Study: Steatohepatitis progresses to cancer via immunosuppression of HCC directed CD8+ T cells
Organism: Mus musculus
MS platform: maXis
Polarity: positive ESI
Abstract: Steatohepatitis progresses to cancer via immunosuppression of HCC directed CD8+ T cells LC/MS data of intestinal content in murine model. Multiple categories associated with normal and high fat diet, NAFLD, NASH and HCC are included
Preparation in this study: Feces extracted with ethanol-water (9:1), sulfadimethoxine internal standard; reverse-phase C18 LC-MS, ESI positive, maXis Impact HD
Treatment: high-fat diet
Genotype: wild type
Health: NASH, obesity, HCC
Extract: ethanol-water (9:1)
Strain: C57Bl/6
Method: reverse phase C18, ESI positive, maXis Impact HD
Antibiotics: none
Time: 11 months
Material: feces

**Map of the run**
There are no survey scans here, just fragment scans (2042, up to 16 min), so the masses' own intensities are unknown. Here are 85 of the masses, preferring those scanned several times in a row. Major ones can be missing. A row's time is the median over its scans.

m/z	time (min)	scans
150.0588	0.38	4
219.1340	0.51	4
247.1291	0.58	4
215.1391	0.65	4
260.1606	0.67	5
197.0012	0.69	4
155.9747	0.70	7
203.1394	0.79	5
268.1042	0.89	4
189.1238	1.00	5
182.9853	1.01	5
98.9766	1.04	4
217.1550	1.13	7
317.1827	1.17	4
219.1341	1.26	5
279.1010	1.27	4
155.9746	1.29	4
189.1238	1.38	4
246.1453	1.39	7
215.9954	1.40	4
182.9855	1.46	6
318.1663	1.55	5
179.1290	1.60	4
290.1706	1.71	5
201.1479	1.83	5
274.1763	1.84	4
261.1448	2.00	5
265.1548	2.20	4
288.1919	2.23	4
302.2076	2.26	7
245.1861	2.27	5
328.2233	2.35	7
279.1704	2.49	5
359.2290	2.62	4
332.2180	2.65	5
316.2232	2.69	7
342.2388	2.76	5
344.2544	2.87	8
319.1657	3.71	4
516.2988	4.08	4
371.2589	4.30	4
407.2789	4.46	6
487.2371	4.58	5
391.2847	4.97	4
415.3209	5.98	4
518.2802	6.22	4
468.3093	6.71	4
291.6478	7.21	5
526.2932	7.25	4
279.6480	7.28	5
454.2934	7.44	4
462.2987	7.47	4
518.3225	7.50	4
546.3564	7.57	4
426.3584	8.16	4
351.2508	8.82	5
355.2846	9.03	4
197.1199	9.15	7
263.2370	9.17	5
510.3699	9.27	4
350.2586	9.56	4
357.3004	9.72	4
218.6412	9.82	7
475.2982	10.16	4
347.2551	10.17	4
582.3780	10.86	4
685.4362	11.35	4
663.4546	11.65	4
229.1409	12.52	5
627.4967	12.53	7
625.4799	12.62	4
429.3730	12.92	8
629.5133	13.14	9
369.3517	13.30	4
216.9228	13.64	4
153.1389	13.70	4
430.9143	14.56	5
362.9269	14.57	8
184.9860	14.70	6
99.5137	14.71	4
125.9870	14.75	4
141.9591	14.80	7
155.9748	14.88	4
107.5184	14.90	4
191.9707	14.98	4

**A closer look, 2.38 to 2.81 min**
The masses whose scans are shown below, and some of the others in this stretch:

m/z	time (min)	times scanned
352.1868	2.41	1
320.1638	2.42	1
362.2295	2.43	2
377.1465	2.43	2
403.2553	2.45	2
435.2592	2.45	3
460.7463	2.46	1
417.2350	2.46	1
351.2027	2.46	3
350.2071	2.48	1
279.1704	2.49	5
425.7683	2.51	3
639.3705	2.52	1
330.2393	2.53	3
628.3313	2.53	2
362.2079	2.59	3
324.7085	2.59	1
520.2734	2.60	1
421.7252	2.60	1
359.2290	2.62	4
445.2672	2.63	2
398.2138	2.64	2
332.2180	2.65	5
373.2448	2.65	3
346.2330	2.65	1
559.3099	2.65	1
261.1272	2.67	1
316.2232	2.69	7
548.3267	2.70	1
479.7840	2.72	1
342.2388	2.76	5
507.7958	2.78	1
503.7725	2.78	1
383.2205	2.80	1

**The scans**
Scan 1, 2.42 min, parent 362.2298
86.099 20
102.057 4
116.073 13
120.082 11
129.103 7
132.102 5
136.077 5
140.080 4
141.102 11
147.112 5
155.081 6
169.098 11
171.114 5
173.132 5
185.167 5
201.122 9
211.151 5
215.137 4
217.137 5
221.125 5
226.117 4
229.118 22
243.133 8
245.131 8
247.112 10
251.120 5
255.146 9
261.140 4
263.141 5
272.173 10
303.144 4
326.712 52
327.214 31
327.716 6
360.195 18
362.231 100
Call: Small ions: 141.102 C7H13N2O+, 129.103 C6H13N2O+. No confident formula. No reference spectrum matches.

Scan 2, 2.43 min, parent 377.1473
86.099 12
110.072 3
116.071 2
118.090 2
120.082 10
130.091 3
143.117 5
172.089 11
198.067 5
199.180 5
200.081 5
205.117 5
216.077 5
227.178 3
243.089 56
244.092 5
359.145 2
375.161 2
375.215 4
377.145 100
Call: [M+H]+ of C17H20N4O6; best candidate, uncertain: Riboflavin, Cc1cc2nc3c(=O)[nH]c(=O)nc-3n(CC(O)C(O)C(O)CO)c2cc1C. (p = 0.56).
Annotated peaks:
110.072 C5H8N3+
116.071 C5H10NO2+
120.082 C8H10N+
143.117 C7H15N2O+
172.089 C12H12O+•
198.067 C11H8N3O+
216.077 C11H10N3O2+
243.089 C12H11N4O2+
377.145 C17H21N4O6+ precursor
Structure candidates for C17H20N4O6 [M+H]+, most likely first:
Riboflavin, Cc1cc2nc3c(=O)[nH]c(=O)nc-3n(CC(O)C(O)C(O)CO)c2cc1C, p=0.56
Cc1ccc2c(nc3c(=O)[nH]c(=O)nc-3n2CC(O)C(O)C(O)CO)c1C, p=0.07
none of these, p=0.37

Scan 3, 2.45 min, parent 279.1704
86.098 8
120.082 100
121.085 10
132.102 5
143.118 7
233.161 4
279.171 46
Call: H-Phe-Leu-OH, C15H22N2O3, [M+H]+, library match (level 2). SMILES CC(C)CC(NC(=O)C(N)Cc1ccccc1)C(=O)O The isomer Phenylalanylisoleucine (CCC(C)C(NC(=O)C(N)Cc1ccccc1)C(=O)O) fits about as well.
Annotated peaks:
120.082 C8H10N+
132.102 C6H14NO2+
279.171 C15H23N2O3+ precursor

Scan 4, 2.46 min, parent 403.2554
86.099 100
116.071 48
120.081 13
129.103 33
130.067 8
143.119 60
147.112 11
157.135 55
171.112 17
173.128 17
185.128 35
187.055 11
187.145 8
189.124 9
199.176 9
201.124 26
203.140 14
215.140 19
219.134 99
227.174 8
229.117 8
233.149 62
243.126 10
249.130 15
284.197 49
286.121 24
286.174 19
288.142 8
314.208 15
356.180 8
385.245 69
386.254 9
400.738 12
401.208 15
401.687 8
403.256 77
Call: Likely formula C18H34N4O6 ([M+H]+, ion C18H35N4O6+). (p = 0.94).
Annotated peaks:
116.071 C5H10NO2+
120.081 C8H10N+
129.103 C6H13N2O+
143.119 C7H15N2O+
157.135 C8H17N2O+
187.145 C9H19N2O2+
189.124 C8H17N2O3+
201.124 C9H17N2O3+
203.140 C9H19N2O3+
215.140 C10H19N2O3+
219.134 C9H19N2O4+
233.149 C10H21N2O4+
243.126 C15H17NO2+•
284.197 C14H26N3O3+
314.208 C15H28N3O4+ (C3H7NO2 lost)
385.245 C18H33N4O5+ (H2O lost)
403.256 C18H35N4O6+ precursor

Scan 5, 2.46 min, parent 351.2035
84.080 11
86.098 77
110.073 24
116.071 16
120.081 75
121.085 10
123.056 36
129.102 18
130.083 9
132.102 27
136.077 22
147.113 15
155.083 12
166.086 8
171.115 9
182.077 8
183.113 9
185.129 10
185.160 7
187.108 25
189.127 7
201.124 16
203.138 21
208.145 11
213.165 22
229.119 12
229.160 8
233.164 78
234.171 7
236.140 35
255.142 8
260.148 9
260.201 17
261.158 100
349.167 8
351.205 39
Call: Likely formula C17H26N4O4 ([M+H]+, ion C17H27N4O4+). This scan alone may not settle the call. (p = 0.73).
Annotated peaks:
116.071 C5H10NO2+
120.081 C8H10N+
123.056 C6H7N2O+
129.102 C6H13N2O+
132.102 C6H14NO2+
147.113 C6H15N2O2+
166.086 C9H12NO2+
183.113 C9H15N2O2+
185.129 C9H17N2O2+
187.108 C8H15N2O3+
189.127 C13H17O+
201.124 C9H17N2O3+
208.145 C11H18N3O+
229.119 C10H17N2O4+
234.171 C11H24NO4+
236.140 C12H18N3O2+
260.201 C15H24N4+•
351.205 C17H27N4O4+ precursor

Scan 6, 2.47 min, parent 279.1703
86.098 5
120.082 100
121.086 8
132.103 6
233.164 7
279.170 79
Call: Neutral formula C15H22N2O3 ([M+H]+); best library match H-Phe-Leu-OH, SMILES CC(C)CC(NC(=O)C(N)Cc1ccccc1)C(=O)O. Alternative with the same formula: Phenylalanylisoleucine (CCC(C)C(NC(=O)C(N)Cc1ccccc1)C(=O)O).
Annotated peaks:
120.082 C8H10N+
132.103 C6H14NO2+
279.170 C15H23N2O3+ precursor

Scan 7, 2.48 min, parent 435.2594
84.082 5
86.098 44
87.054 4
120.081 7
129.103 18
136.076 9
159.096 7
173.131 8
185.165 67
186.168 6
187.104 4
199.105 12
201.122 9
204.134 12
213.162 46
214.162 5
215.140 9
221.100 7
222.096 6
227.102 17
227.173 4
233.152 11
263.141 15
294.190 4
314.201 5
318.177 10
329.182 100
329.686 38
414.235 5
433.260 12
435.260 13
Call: Small ions: 136.076 C8H10NO+, 120.081 C8H10N+. No confident formula. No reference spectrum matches.

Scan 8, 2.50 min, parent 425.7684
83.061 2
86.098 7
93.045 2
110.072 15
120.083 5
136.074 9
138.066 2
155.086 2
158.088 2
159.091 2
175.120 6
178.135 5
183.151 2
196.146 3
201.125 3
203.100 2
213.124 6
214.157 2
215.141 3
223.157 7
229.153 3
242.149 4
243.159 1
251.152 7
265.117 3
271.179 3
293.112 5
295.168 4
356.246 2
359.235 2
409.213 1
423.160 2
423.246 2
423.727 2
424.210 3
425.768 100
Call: Small ions: 155.086 C12H11+, 138.066 C6H8N3O+, 93.045 C5H5N2+, 83.061 C4H7N2+. No confident formula. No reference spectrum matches.

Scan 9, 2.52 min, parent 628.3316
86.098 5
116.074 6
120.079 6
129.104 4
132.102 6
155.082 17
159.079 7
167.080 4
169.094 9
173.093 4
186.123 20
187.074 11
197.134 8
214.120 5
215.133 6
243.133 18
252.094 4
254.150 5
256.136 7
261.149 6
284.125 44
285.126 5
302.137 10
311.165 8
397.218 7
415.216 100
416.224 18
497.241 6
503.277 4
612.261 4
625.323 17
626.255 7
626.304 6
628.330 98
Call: Likely formula C27H45N7O10 ([M+H]+, ion C27H46N7O10+). (p = 0.94).
Annotated peaks:
132.102 C6H14NO2+
155.082 C7H11N2O2+
173.093 C7H13N2O3+
187.074 C8H7N6+
197.134 C15H17+
214.120 C9H16N3O3+
243.133 C9H17N5O3+•
252.094 C6H14N5O6+
254.150 C12H20N3O3+
261.149 C16H21O3+
302.137 C13H16N7O2+
311.165 C20H23O3+
397.218 C16H33N2O9+
415.216 C13H31N6O9+
628.330 C27H46N7O10+ precursor
Structure candidates for C27H45N7O10 [M+H]+, most likely first:
CCC(C)C(NC(=O)C(CCC(=O)O)NC(=O)CNC(=O)C1CCCN1C(=O)C(NC(=O)C(N)CC(N)=O)C(C)C)C(=O)O (in silico), p=0.08
CC(C)CC(NC(=O)C(CCC(=O)O)NC(=O)CNC(=O)C1CCCN1C(=O)C(NC(=O)C(N)CC(N)=O)C(C)C)C(=O)O (in silico), p=0.03
none of these, p=0.89

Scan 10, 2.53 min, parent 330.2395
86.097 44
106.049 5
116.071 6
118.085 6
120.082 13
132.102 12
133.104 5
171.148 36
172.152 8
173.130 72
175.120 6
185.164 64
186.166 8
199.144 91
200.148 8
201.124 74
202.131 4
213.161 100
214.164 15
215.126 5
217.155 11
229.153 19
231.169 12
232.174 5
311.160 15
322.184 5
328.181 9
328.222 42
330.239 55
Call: Likely formula C16H31N3O4 ([M+H]+, ion C16H32N3O4+). (p = 0.99).
Annotated peaks:
86.097 C5H12N+
116.071 C5H10NO2+
120.082 C8H10N+
132.102 C6H14NO2+
185.164 C10H21N2O+
199.144 C10H19N2O2+
201.124 C9H17N2O3+
213.161 C11H21N2O2+
217.155 C10H21N2O3+
330.239 C16H32N3O4+ precursor

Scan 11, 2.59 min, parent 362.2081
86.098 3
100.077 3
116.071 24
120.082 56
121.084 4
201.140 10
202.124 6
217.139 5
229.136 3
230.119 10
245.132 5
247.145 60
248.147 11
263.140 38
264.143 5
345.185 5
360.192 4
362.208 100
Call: Ion formula C19H28N3O4+; adduct and structure open. (p = 0.99). Class: Carboxylic acids and derivatives.
Annotated peaks:
100.077 C5H10NO+
116.071 C5H10NO2+
120.082 C8H10N+
201.140 C13H17N2+
202.124 C13H16NO+
230.119 C14H16NO2+
247.145 C14H19N2O2+
263.140 C14H19N2O3+ (C5H9NO lost)
362.208 C19H28N3O4+ precursor

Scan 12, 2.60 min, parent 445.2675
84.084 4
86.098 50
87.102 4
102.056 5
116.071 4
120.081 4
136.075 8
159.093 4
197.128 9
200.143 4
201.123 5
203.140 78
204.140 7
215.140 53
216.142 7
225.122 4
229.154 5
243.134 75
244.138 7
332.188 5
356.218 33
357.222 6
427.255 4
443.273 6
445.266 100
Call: Likely formula C20H36N4O7 ([M+H]+, ion C20H37N4O7+). (p = 0.99).
Annotated peaks:
102.056 C4H8NO2+
116.071 C5H10NO2+
120.081 C8H10N+
136.075 C8H10NO+
159.093 C10H11N2+
197.128 C10H17N2O2+
200.143 C14H18N+
201.123 C9H17N2O3+
203.140 C9H19N2O3+
215.140 C10H19N2O3+
243.134 C11H19N2O4+
332.188 C19H26NO4+
356.218 C17H30N3O5+ (C3H7NO2 lost)
427.255 C20H35N4O6+ (H2O lost)
445.266 C20H37N4O7+ precursor

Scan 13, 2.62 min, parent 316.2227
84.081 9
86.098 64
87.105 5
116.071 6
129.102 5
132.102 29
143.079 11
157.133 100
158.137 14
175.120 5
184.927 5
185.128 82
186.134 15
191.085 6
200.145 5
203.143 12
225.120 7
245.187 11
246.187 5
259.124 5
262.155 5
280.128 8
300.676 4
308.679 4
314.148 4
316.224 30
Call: Likely formula C15H29N3O4 ([M+H]+, ion C15H30N3O4+). (p = 0.96).
Annotated peaks:
84.081 C5H10N+
116.071 C5H10NO2+
129.102 C6H13N2O+
132.102 C6H14NO2+
157.133 C8H17N2O+
185.128 C9H17N2O2+
203.143 C14H19O+
245.187 C12H25N2O3+ (C3H5NO lost)
316.224 C15H30N3O4+ precursor

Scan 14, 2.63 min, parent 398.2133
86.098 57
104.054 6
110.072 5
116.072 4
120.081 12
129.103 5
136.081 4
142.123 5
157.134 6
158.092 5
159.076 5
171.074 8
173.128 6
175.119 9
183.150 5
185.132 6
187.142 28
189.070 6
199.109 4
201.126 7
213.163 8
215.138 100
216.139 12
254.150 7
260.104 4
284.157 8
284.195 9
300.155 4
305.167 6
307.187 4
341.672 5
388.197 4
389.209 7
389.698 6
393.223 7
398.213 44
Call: Small ions: 158.092 C6H12N3O2+, 157.134 C8H17N2O+, 129.103 C6H13N2O+, 120.081 C8H10N+, 110.072 C5H8N3+. No confident formula. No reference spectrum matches.

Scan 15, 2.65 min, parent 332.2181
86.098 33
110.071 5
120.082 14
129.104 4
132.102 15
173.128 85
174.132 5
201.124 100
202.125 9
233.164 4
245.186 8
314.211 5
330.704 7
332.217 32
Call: Likely formula C15H29N3O5 ([M+H]+, ion C15H30N3O5+). (p = 0.98).
Annotated peaks:
110.071 C5H8N3+
120.082 C8H10N+
132.102 C6H14NO2+
173.128 C8H17N2O2+
201.124 C9H17N2O3+
245.186 C12H25N2O3+ (C3H5NO2 lost)
332.217 C15H30N3O5+ precursor
Structure candidates for C15H29N3O5 [M+H]+, most likely first:
Ser-Leu-Leu, CC(C)CC(NC(=O)C(CC(C)C)NC(=O)C(N)CO)C(=O)O, p=0.23
Ser-Leu-Ile, CCC(C)C(NC(=O)C(CC(C)C)NC(=O)C(N)CO)C(=O)O, p=0.09
Ser-Ile-Leu, CCC(C)C(NC(=O)C(N)CO)C(=O)NC(CC(C)C)C(=O)O, p=0.07
Ser-Ile-Ile, CCC(C)C(NC(=O)C(NC(=O)C(N)CO)C(C)CC)C(=O)O, p=0.05
none of these, p=0.56

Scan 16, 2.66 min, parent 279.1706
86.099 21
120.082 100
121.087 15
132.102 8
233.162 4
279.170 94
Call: Phenylalanylisoleucine, C15H22N2O3, [M+H]+, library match (level 2). SMILES CCC(C)C(NC(=O)C(N)Cc1ccccc1)C(=O)O Could also be H-Phe-Leu-OH (CC(C)CC(NC(=O)C(N)Cc1ccccc1)C(=O)O).
Annotated peaks:
120.082 C8H10N+
132.102 C6H14NO2+
279.170 C15H23N2O3+ precursor

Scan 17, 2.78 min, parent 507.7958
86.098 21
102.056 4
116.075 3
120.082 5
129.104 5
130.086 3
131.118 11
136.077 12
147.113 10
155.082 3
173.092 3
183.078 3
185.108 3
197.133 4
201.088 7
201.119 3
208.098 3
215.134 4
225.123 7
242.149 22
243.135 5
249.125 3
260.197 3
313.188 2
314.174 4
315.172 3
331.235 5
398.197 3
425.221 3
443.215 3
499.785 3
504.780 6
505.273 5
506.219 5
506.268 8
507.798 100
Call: Small ions: 173.092 C7H13N2O3+, 155.082 C7H11N2O2+, 147.113 C6H15N2O2+, 136.077 C8H10NO+, 131.118 C6H15N2O+, 120.082 C8H10N+, 102.056 C4H8NO2+. Possible markers: 136.077 (tyrosine immonium), 120.082 (phenylalanine immonium). No confident formula. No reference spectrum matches.

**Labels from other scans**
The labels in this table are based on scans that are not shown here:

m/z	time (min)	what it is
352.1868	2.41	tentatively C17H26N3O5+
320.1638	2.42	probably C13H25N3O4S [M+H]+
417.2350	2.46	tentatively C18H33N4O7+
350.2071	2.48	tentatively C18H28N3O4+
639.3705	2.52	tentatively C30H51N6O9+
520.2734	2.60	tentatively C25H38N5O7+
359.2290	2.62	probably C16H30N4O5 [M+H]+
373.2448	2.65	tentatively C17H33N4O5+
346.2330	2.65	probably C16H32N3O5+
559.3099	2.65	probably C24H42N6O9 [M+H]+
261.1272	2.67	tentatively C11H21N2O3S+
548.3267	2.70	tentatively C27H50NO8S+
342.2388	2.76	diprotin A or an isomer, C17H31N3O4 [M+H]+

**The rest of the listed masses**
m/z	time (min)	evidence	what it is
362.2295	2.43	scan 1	unlabelled
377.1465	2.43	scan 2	tentatively Riboflavin, C17H20N4O6 [M+H]+
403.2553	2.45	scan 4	probably C18H34N4O6 [M+H]+
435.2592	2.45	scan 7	unlabelled
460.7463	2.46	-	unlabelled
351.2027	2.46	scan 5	probably C17H26N4O4 [M+H]+
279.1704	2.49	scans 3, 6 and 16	putatively H-Phe-Leu-OH or an isomer, C15H22N2O3 [M+H]+
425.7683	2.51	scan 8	unlabelled
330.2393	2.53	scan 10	probably C16H31N3O4 [M+H]+
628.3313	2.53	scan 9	probably C27H45N7O10 [M+H]+
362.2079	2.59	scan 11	C19H28N3O4+
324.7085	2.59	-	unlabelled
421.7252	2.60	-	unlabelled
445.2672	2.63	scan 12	probably C20H36N4O7 [M+H]+
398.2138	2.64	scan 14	unlabelled
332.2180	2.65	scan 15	probably C15H29N3O5 [M+H]+
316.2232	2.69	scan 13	probably C15H29N3O4 [M+H]+
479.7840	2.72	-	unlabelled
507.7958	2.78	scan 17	unlabelled
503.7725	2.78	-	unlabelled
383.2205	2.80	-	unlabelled